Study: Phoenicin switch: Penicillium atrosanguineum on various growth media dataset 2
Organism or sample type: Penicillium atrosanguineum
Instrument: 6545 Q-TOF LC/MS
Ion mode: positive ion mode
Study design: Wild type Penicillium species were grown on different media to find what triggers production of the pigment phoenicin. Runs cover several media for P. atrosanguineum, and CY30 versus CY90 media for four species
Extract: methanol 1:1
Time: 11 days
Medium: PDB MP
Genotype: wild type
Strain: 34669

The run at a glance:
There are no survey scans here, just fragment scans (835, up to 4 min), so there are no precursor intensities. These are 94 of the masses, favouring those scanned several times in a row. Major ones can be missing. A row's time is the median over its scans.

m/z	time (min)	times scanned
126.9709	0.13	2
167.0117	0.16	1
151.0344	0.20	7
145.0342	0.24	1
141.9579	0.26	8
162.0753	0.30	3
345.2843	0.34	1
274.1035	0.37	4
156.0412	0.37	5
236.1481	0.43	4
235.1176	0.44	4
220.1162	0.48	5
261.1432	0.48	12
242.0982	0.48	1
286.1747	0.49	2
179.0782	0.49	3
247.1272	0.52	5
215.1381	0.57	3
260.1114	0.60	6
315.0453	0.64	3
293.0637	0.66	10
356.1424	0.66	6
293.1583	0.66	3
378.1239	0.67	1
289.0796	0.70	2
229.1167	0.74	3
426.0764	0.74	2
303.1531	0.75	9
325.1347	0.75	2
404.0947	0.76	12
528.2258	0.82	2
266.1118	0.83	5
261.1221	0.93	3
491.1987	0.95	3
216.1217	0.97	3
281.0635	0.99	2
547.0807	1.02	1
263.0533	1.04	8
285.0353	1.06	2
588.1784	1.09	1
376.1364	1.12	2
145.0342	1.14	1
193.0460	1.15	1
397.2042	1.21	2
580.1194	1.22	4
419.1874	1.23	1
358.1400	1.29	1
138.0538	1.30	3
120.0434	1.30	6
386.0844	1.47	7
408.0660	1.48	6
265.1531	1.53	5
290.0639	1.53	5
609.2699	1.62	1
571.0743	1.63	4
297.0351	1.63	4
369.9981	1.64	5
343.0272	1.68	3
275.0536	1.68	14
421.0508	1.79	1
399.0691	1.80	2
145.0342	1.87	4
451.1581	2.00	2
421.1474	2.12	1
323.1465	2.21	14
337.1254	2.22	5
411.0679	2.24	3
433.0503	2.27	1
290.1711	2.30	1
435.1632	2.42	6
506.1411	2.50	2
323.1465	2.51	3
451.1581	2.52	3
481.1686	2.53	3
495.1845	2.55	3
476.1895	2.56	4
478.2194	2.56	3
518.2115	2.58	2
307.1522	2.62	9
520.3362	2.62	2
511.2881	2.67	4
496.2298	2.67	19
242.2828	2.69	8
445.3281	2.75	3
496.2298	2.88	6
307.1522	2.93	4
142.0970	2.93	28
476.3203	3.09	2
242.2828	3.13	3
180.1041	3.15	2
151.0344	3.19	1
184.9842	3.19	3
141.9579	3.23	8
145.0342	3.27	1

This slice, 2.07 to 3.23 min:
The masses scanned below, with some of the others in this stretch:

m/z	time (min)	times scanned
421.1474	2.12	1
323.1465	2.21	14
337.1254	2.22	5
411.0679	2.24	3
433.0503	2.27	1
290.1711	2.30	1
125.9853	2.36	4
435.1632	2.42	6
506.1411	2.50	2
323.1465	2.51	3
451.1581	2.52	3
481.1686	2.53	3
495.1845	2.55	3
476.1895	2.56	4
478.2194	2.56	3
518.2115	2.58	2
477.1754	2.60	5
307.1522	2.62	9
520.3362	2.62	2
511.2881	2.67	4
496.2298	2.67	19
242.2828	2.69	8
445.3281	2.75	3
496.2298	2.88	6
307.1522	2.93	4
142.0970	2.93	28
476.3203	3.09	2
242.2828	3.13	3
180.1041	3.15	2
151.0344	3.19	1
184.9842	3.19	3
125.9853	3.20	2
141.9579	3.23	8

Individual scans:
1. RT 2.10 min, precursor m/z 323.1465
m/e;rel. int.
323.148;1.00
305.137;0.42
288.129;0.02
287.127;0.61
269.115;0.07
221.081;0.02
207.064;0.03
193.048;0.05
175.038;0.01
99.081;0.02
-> Ion C17H23O6+, likely [M+H]+ of C17H22O6; structure open. Confidence 0.87.
Peak formulas, by exact mass:
m/z 193.048 C10H9O4+
m/z 207.064 C11H11O4+
m/z 269.115 C17H17O3+ loss of 3 H2O
m/z 287.127 C17H19O4+ loss of 2 H2O
m/z 305.137 C17H21O5+ loss of H2O
m/z 323.148 C17H23O6+ precursor

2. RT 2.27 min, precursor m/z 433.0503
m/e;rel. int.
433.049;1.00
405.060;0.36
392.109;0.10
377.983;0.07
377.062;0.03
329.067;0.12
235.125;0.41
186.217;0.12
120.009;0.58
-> Best ion formula, uncertain: C21H14NaO9+. Another ion of the same compound would help confirm this.

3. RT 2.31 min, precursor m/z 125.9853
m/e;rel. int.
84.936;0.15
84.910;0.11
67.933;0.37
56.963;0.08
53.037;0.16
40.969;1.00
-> Likely inorganic or metal-containing ion. Confidence 0.80.

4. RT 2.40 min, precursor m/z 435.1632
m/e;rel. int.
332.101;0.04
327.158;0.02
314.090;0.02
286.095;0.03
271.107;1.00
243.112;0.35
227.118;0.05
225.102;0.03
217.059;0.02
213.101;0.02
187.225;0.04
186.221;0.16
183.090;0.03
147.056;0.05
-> [M+H]+ of C23H22N4O5. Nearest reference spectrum Tryptoquivaline Q, CC1(C)NC2N(C1=O)c1ccccc1C2(O)CC(C(=O)O)n1cnc2ccccc2c1=O; the fit is partial, so an isomer is as likely. (Organoheterocyclic compounds / Diazanaphthalenes).
Peak formulas, by exact mass:
m/z 147.056 C8H7N2O+
m/z 213.101 C13H13N2O+
m/z 227.118 C14H15N2O+
m/z 243.112 C14H15N2O2+
m/z 271.107 C15H15N2O3+
m/z 286.095 C18H12N3O+
m/z 332.101 C19H14N3O3+

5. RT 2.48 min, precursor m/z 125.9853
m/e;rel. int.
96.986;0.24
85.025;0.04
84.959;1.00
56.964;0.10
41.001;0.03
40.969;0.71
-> Likely inorganic or metal-containing ion. Confidence 0.80.

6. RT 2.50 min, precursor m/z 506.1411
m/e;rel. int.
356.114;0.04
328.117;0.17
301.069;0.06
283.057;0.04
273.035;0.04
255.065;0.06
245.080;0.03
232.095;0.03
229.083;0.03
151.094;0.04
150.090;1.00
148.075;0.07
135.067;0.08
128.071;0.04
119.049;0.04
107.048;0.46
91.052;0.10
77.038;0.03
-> Formula candidates: C22H24N3O11+ 0.11; C27H24NO9+ 0.10.

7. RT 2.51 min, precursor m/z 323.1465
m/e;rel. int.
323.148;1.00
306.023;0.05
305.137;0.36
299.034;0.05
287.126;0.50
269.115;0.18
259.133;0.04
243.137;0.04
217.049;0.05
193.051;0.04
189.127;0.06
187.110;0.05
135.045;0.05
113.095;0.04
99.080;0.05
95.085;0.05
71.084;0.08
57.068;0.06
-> Best ion formula, uncertain: C17H23O6+. This scan alone may not settle the call. Confidence 0.72.
Peak formulas, by exact mass:
m/z 71.084 C5H11+
m/z 95.085 C7H11+
m/z 99.080 C6H11O+
m/z 113.095 C7H13O+
m/z 135.045 C8H7O2+
m/z 187.110 C13H15O+
m/z 189.127 C13H17O+
m/z 243.137 C16H19O2+ loss of CH4O4
m/z 259.133 C16H19O3+ loss of CH2O2 + H2O
m/z 269.115 C17H17O3+ loss of 3 H2O
m/z 287.126 C17H19O4+ loss of 2 H2O
m/z 305.137 C17H21O5+ loss of H2O
m/z 323.148 C17H23O6+ precursor

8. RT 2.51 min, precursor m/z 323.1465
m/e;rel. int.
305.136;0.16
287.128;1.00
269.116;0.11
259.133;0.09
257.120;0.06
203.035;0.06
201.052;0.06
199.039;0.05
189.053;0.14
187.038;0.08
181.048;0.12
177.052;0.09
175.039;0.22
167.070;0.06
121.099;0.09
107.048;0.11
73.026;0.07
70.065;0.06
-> Ion C17H23O6+, likely [M+H]+ of C17H22O6; structure open. Confidence 0.87.
Peak formulas, by exact mass:
m/z 107.048 C7H7O+
m/z 167.070 C9H11O3+
m/z 175.039 C10H7O3+
m/z 181.048 C9H9O4+
m/z 189.053 C11H9O3+
m/z 259.133 C16H19O3+ loss of CH2O2 + H2O
m/z 269.116 C17H17O3+ loss of 3 H2O
m/z 287.128 C17H19O4+ loss of 2 H2O
m/z 305.136 C17H21O5+ loss of H2O

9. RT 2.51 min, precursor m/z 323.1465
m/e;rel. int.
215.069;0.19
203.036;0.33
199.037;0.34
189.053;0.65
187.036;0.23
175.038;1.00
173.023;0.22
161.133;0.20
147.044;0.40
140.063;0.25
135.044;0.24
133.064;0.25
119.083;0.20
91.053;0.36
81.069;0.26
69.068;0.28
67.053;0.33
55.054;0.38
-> Low-mass fragments fit 55.054 C4H7+.

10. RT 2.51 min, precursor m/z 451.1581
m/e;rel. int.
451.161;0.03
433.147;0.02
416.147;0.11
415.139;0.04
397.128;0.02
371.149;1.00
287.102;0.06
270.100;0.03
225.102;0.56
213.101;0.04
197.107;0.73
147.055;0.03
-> C23H22N4O6, [M+H]+, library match (level 2). SMILES CC1(C)C(=O)N2c3ccccc3C(O)(CC(C(=O)O)n3cnc4ccccc4c3=O)C2N1O. (Diazanaphthalenes).
Peak formulas, by exact mass:
m/z 147.055 C8H7N2O+ (*n1cnc2ccccc2c1=O)
m/z 197.107 C13H13N2+
m/z 213.101 C13H13N2O+
m/z 225.102 C14H13N2O+
m/z 270.100 C18H12N3+
m/z 287.102 C15H15N2O4+
m/z 397.128 C23H17N4O3+ loss of 3 H2O
m/z 415.139 C23H19N4O4+ loss of 2 H2O
m/z 451.161 C23H23N4O6+ precursor

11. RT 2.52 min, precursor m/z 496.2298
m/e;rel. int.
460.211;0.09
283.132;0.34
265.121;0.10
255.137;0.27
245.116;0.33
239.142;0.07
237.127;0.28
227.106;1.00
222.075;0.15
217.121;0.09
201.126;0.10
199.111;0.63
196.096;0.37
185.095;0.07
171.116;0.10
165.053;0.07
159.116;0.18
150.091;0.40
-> Best ion formula, uncertain: C28H34NO7+. Another ion of the same compound would help confirm this. Confidence 0.74.
Peak formulas, by exact mass:
m/z 150.091 C9H12NO+
m/z 159.116 C12H15+
m/z 165.053 C9H9O3+
m/z 171.116 C13H15+
m/z 185.095 C13H13O+
m/z 196.096 C10H14NO3+
m/z 199.111 C14H15O+
m/z 201.126 C14H17O+
m/z 217.121 C14H17O2+
m/z 222.075 C11H12NO4+
m/z 227.106 C15H15O2+
m/z 237.127 C17H17O+
m/z 239.142 C17H19O+
m/z 245.116 C15H17O3+
m/z 255.137 C17H19O2+
m/z 265.121 C18H17O2+
m/z 283.132 C18H19O3+
m/z 460.211 C28H30NO5+ loss of 2 H2O

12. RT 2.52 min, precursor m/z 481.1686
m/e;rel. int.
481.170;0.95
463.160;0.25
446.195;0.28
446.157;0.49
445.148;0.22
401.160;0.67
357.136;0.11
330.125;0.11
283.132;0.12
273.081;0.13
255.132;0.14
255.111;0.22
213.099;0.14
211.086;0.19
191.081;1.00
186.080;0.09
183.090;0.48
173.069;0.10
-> Ion C24H25N4O7+, likely [M+H]+ of C24H24N4O7; structure open. Confidence 0.88.
Peak formulas, by exact mass:
m/z 173.069 C10H9N2O+
m/z 183.090 C12H11N2+
m/z 191.081 C10H11N2O2+
m/z 211.086 C13H11N2O+
m/z 255.132 C12H19N2O4+
m/z 273.081 C9H13N4O6+
m/z 283.132 C18H19O3+
m/z 445.148 C24H21N4O5+ loss of 2 H2O
m/z 463.160 C24H23N4O6+ loss of H2O
m/z 481.170 C24H25N4O7+ precursor
Possible structures for C24H24N4O7 [M+H]+ (probability):
CC(O)c1nc2ccccc2c(=O)n1C(CC1(O)c2ccccc2N2C(=O)C(C)N(O)C21)C(=O)O (in silico): 0.10
other: 0.90

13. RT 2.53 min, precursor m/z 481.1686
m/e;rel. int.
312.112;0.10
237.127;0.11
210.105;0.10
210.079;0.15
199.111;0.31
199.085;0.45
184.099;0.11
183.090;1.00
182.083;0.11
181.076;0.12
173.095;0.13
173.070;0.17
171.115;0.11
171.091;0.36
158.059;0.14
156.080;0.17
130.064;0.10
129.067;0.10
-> Ion C24H25N4O7+, likely [M+H]+ of C24H24N4O7; structure open. This scan alone may not settle the call. Confidence 0.86.
Peak formulas, by exact mass:
m/z 129.067 C5H9N2O2+
m/z 130.064 C9H8N+
m/z 156.080 C11H10N+
m/z 158.059 C10H8NO+
m/z 171.091 C11H11N2+
m/z 171.115 C13H15+
m/z 173.070 C10H9N2O+
m/z 173.095 C12H13O+
m/z 181.076 C12H9N2+
m/z 183.090 C12H11N2+
m/z 199.085 C12H11N2O+
m/z 199.111 C14H15O+
m/z 237.127 C17H17O+
m/z 312.112 C20H14N3O+

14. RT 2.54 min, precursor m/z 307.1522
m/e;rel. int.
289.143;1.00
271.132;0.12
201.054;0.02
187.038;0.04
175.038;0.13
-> Ion C17H23O5+, likely [M+H]+ of C17H22O5; structure open. Confidence 0.96.
Peak formulas, by exact mass:
m/z 175.038 C10H7O3+
m/z 271.132 C17H19O3+ loss of 2 H2O
m/z 289.143 C17H21O4+ loss of H2O

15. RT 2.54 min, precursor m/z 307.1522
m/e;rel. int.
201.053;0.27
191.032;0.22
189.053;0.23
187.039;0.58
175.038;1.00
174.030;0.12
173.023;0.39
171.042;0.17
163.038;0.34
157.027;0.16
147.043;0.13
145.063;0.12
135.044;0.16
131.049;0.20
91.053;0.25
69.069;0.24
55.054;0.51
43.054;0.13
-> Ion C17H23O5+, likely [M+H]+ of C17H22O5; structure open. This scan alone may not settle the call. Confidence 0.87.
Peak formulas, by exact mass:
m/z 43.054 C3H7+
m/z 55.054 C4H7+
m/z 69.069 C5H9+
m/z 91.053 C7H7+
m/z 131.049 C9H7O+
m/z 135.044 C8H7O2+
m/z 145.063 C10H9O+
m/z 147.043 C9H7O2+
m/z 163.038 C9H7O3+
m/z 175.038 C10H7O3+
m/z 189.053 C11H9O3+
m/z 191.032 C10H7O4+
Possible structures for C17H22O5 [M+H]+ (probability):
CCCCCCCC1CC2=CC(=O)C(C(=O)O)=C(O)C2=CO1: 0.14
other: 0.86

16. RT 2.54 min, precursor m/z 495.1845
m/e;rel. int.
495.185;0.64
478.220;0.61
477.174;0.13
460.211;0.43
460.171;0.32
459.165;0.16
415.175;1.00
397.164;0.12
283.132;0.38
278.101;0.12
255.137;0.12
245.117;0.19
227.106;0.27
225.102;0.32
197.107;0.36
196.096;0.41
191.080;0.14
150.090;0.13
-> Ion C25H27N4O7+, likely [M+H]+ of C25H26N4O7; structure open. Confidence 0.83.
Peak formulas, by exact mass:
m/z 150.090 C9H12NO+
m/z 191.080 C10H11N2O2+
m/z 196.096 C10H14NO3+
m/z 197.107 C13H13N2+
m/z 225.102 C14H13N2O+
m/z 227.106 C15H15O2+
m/z 245.117 C15H17O3+
m/z 255.137 C17H19O2+
m/z 278.101 C14H16NO5+
m/z 283.132 C18H19O3+
m/z 459.165 C25H23N4O5+ loss of 2 H2O
m/z 477.174 C25H25N4O6+ loss of H2O
m/z 495.185 C25H27N4O7+ precursor

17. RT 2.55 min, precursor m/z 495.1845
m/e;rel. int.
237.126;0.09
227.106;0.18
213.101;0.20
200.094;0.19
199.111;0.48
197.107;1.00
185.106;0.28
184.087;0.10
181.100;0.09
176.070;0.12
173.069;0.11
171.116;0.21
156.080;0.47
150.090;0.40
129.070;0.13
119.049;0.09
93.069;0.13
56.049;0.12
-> Best ion formula, uncertain: C25H27N4O7+. Confidence 0.51.
Peak formulas, by exact mass:
m/z 56.049 C3H6N+
m/z 93.069 C7H9+
m/z 119.049 C8H7O+
m/z 129.070 C10H9+
m/z 150.090 C9H12NO+
m/z 156.080 C11H10N+
m/z 171.116 C13H15+
m/z 173.069 C10H9N2O+
m/z 176.070 C10H10NO2+
m/z 181.100 C14H13+
m/z 184.087 C11H10N3+
m/z 185.106 C12H13N2+
m/z 197.107 C13H13N2+
m/z 199.111 C14H15O+
m/z 213.101 C13H13N2O+
m/z 227.106 C15H15O2+
m/z 237.126 C17H17O+

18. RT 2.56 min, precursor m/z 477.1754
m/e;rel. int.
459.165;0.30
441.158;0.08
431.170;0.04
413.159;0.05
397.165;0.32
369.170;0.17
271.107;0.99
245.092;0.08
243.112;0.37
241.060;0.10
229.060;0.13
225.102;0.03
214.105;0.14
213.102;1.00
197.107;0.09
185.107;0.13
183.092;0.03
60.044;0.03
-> Comes out with scan 16, and together they fit one molecule, C25H26N4O7, as [M+H]+ there and [M+H-H2O]+ here. So this ion is probably C25H25N4O6+.
Peak formulas, by exact mass:
m/z 185.107 C12H13N2+
m/z 197.107 C13H13N2+
m/z 213.102 C13H13N2O+
m/z 229.060 C12H9N2O3+
m/z 241.060 C13H9N2O3+
m/z 243.112 C14H15N2O2+
m/z 245.092 C13H13N2O3+
m/z 271.107 C15H15N2O3+
m/z 413.159 C24H21N4O3+ loss of CH2O2 + H2O
m/z 431.170 C24H23N4O4+ loss of CH2O2
m/z 441.158 C25H21N4O4+ loss of 2 H2O
m/z 459.165 C25H23N4O5+ loss of H2O
Possible structures for C25H24N4O6 [M+H]+ (probability):
CC(=O)c1nc2ccccc2c(=O)n1C(CC1(O)c2ccccc2N2C(=O)C(C)(C)NC21)C(=O)O: 0.13
other: 0.87

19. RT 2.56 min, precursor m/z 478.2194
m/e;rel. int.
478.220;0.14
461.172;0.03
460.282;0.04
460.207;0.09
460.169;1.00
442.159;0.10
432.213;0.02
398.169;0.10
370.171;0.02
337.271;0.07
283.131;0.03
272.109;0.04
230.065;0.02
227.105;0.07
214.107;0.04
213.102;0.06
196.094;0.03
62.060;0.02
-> Best ion formula, uncertain: C28H32NO6+. This scan alone may not settle the call. Some main peaks are unassigned, so the spectrum may be mixed.

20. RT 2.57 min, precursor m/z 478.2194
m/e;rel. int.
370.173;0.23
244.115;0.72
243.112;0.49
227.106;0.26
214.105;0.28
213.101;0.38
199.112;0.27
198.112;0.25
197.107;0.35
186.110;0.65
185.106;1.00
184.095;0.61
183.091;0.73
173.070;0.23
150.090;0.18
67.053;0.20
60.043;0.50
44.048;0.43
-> Ion C28H32NO6+, likely [M+H]+ of C28H31NO6; structure open. This scan alone may not settle the call. Confidence 0.73.
Peak formulas, by exact mass:
m/z 44.048 C2H6N+
m/z 60.043 C2H6NO+
m/z 67.053 C5H7+
m/z 150.090 C9H12NO+
m/z 184.095 C9H14NO3+
m/z 198.112 C10H16NO3+
m/z 199.112 C14H15O+
m/z 214.105 C10H16NO4+
m/z 227.106 C15H15O2+
m/z 244.115 C11H18NO5+

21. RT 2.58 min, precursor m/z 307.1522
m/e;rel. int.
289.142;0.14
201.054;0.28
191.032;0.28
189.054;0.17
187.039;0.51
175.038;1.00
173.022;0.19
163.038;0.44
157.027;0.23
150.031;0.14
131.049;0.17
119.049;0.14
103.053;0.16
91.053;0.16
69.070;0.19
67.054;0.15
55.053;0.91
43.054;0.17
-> Ion C17H23O5+, likely [M+H]+ of C17H22O5; structure open. This scan alone may not settle the call. Confidence 0.87.
Peak formulas, by exact mass:
m/z 43.054 C3H7+
m/z 55.053 C4H7+
m/z 67.054 C5H7+
m/z 69.070 C5H9+
m/z 91.053 C7H7+
m/z 103.053 C8H7+
m/z 119.049 C8H7O+
m/z 131.049 C9H7O+
m/z 163.038 C9H7O3+
m/z 175.038 C10H7O3+
m/z 189.054 C11H9O3+
m/z 191.032 C10H7O4+
m/z 289.142 C17H21O4+ loss of H2O
Possible structures for C17H22O5 [M+H]+ (probability):
CCCCCCCC1CC2=CC(=O)C(C(=O)O)=C(O)C2=CO1: 0.14
other: 0.86

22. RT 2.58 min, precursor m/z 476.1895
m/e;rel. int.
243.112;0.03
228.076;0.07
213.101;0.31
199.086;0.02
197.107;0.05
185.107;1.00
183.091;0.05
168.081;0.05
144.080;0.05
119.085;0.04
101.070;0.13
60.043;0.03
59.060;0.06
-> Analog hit: Scequinadoline I | CC(C)C1(O)NC(=O)C(CC2(O)c3ccccc3N3C(=O)C(C)(C)NC32)n2c1nc1ccccc1c2=O | [M+H]+ | delta -28.0313 | -C2H4. Formula C25H25N5O5, [M+H]+. The scaffold is a hypothesis.
Peak formulas, by exact mass:
m/z 144.080 C10H10N+
m/z 168.081 C12H10N+
m/z 183.091 C12H11N2+
m/z 185.107 C12H13N2+
m/z 199.086 C12H11N2O+
m/z 213.101 C13H13N2O+
m/z 228.076 C12H10N3O2+

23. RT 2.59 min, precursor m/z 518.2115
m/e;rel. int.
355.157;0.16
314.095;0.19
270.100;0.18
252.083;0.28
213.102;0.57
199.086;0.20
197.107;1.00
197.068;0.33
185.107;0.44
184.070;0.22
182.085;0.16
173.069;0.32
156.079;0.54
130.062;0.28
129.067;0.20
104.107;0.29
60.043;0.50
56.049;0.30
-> Best ion formula, uncertain: C28H33NNaO7+. Another ion of the same compound would help confirm this. Confidence 0.87.
Peak formulas, by exact mass:
m/z 56.049 C3H6N+
m/z 60.043 C2H6NO+
m/z 104.107 C5H14NO+
m/z 130.062 C7H9NNa+
m/z 355.157 C21H23O5+

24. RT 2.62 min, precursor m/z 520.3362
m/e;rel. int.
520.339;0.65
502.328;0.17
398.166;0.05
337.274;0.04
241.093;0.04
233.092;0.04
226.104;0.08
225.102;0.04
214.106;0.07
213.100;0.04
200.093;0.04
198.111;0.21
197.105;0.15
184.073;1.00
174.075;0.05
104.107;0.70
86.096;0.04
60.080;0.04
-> Fragments are those of a lysophosphatidylcholine. Mass fits LPC 18:2, C26H50NO7P, as [M+H]+.
Peak formulas, by exact mass:
m/z 86.096 C5H12N+
m/z 104.107 C5H14NO+
m/z 174.075 C7H12NO4+
m/z 184.073 C5H15NO4P+
m/z 198.111 C10H16NO3+
m/z 200.093 C9H14NO4+
m/z 214.106 C10H16NO4+
m/z 337.274 C21H37O3+
m/z 502.328 C26H49NO6P+ loss of H2O
m/z 520.339 C26H51NO7P+ precursor

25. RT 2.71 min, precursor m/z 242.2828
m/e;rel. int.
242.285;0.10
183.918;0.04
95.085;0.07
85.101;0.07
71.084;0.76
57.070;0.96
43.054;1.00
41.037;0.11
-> Ion formula C16H36N+; adduct and structure open. Confidence 1.00. Class: Organonitrogen compounds.
Peak formulas, by exact mass:
m/z 41.037 C3H5+
m/z 43.054 C3H7+
m/z 57.070 C4H9+
m/z 71.084 C5H11+
m/z 85.101 C6H13+
m/z 242.285 C16H36N+ precursor

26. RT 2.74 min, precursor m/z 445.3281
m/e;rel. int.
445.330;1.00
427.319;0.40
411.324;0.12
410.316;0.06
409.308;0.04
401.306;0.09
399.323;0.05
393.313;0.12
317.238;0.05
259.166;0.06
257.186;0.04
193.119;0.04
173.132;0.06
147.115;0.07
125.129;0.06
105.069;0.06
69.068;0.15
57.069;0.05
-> Best ion formula, uncertain: C28H45O4+. Confidence 0.53.
Peak formulas, by exact mass:
m/z 57.069 C4H9+
m/z 69.068 C5H9+
m/z 105.069 C8H9+
m/z 147.115 C11H15+
m/z 173.132 C13H17+
m/z 259.166 C17H23O2+
m/z 399.323 C27H43O2+ loss of CH2O2
m/z 401.306 C26H41O3+ loss of C2H4O
m/z 409.308 C28H41O2+ loss of 2 H2O
m/z 427.319 C28H43O3+ loss of H2O
m/z 445.330 C28H45O4+ precursor
Possible structures for C28H44O4 [M+H]+ (probability):
3beta,5alpha,9alpha-trihydroxyergosta-7,22-dien-6-one, CC(C)C(C)C=CC(C)C1CCC2C3=CC(=O)C4(O)CC(O)CCC4(C)C3(O)CCC21C: 0.15
other: 0.85

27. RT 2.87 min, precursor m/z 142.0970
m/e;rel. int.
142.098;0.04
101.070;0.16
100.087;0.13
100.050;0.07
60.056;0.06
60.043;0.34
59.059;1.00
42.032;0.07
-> Ion C6H12N3O+, likely [M+H]+ of C6H11N3O; structure open. Confidence 0.93. Class: Carboxylic acids and derivatives.
Peak formulas, by exact mass:
m/z 42.032 C2H4N+
m/z 59.059 C2H7N2+ loss of C4H5NO
m/z 60.043 C2H6NO+ loss of C4H6N2
m/z 100.050 C3H6N3O+ loss of C3H6
m/z 100.087 C4H10N3+ loss of C2H2O
m/z 101.070 C4H9N2O+ loss of C2H3N
m/z 142.098 C6H12N3O+ precursor

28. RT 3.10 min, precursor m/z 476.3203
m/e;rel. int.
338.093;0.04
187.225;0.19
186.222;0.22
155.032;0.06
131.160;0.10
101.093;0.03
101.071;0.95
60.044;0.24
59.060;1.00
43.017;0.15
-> Low-mass fragments fit 101.071 C4H9N2O+, 60.044 C2H6NO+, 59.060 C2H7N2+, 43.017 C2H3O+.

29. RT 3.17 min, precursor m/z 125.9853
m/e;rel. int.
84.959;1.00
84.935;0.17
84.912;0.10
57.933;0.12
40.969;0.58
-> Likely inorganic or metal-containing ion. Confidence 0.80.

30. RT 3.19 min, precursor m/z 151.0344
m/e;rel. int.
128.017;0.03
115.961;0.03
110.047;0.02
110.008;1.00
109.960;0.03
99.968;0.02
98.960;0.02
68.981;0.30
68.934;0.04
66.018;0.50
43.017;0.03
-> Formula candidates: C3H7N2O5+ 0.24.

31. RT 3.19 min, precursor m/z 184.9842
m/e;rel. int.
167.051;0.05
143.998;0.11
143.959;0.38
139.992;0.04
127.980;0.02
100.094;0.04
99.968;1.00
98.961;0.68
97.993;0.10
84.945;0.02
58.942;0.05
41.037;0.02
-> Likely inorganic or metal-containing ion. Confidence 0.80.

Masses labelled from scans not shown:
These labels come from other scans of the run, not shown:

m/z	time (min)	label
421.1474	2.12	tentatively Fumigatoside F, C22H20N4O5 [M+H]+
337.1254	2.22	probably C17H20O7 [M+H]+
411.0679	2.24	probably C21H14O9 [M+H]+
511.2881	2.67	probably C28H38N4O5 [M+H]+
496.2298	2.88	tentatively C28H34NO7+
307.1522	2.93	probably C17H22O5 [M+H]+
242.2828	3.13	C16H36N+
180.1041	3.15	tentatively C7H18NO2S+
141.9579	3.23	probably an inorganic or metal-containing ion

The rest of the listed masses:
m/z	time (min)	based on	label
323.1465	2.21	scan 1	probably C17H22O6 [M+H]+
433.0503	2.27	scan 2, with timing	probably [M+Na]+ of the molecule that gives 411.0679 (C21H14O9)
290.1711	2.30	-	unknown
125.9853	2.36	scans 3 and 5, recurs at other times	probably an inorganic or metal-containing ion (perhaps background, or a peak's tail)
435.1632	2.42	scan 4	tentatively Tryptoquivaline Q or an isomer, C23H22N4O5 [M+H]+
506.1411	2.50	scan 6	unknown
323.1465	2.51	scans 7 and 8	probably C17H22O6 [M+H]+
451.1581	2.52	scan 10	putatively CC1(C)C(=O)N2c3ccccc3C(O)(CC(C(=O)O)n3cnc4ccccc4c3=O)C2N1O, C23H22N4O6 [M+H]+
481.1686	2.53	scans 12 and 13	probably C24H24N4O7 [M+H]+
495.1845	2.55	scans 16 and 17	probably C25H26N4O7 [M+H]+
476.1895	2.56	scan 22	probably C25H25N5O5 [M+H]+
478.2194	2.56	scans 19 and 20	probably C28H31NO6 [M+H]+
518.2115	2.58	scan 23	tentatively C28H33NNaO7+
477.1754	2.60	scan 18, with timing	probably [M+H-H2O]+ of the molecule that gives 495.1845 (C25H26N4O7)
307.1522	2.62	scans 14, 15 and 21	probably C17H22O5 [M+H]+
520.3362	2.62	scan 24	LPC 18:2, C26H50NO7P [M+H]+
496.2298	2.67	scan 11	tentatively C28H34NO7+
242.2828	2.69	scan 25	C16H36N+
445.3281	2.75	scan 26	tentatively C28H45O4+
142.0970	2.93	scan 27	probably C6H11N3O [M+H]+
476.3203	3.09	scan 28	unknown
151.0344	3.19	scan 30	unknown
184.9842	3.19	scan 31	probably an inorganic or metal-containing ion
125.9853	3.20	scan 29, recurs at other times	probably an inorganic or metal-containing ion (perhaps background, or a peak's tail)

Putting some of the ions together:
- At 2.24 min, 2 masses probably come from one molecule, C21H14O9: 411.0679 [M+H]+ and 433.0503 [M+Na]+.
- At 2.55 min, 2 masses probably come from one molecule, C25H26N4O7: 495.1845 [M+H]+ and 477.1754 [M+H-H2O]+.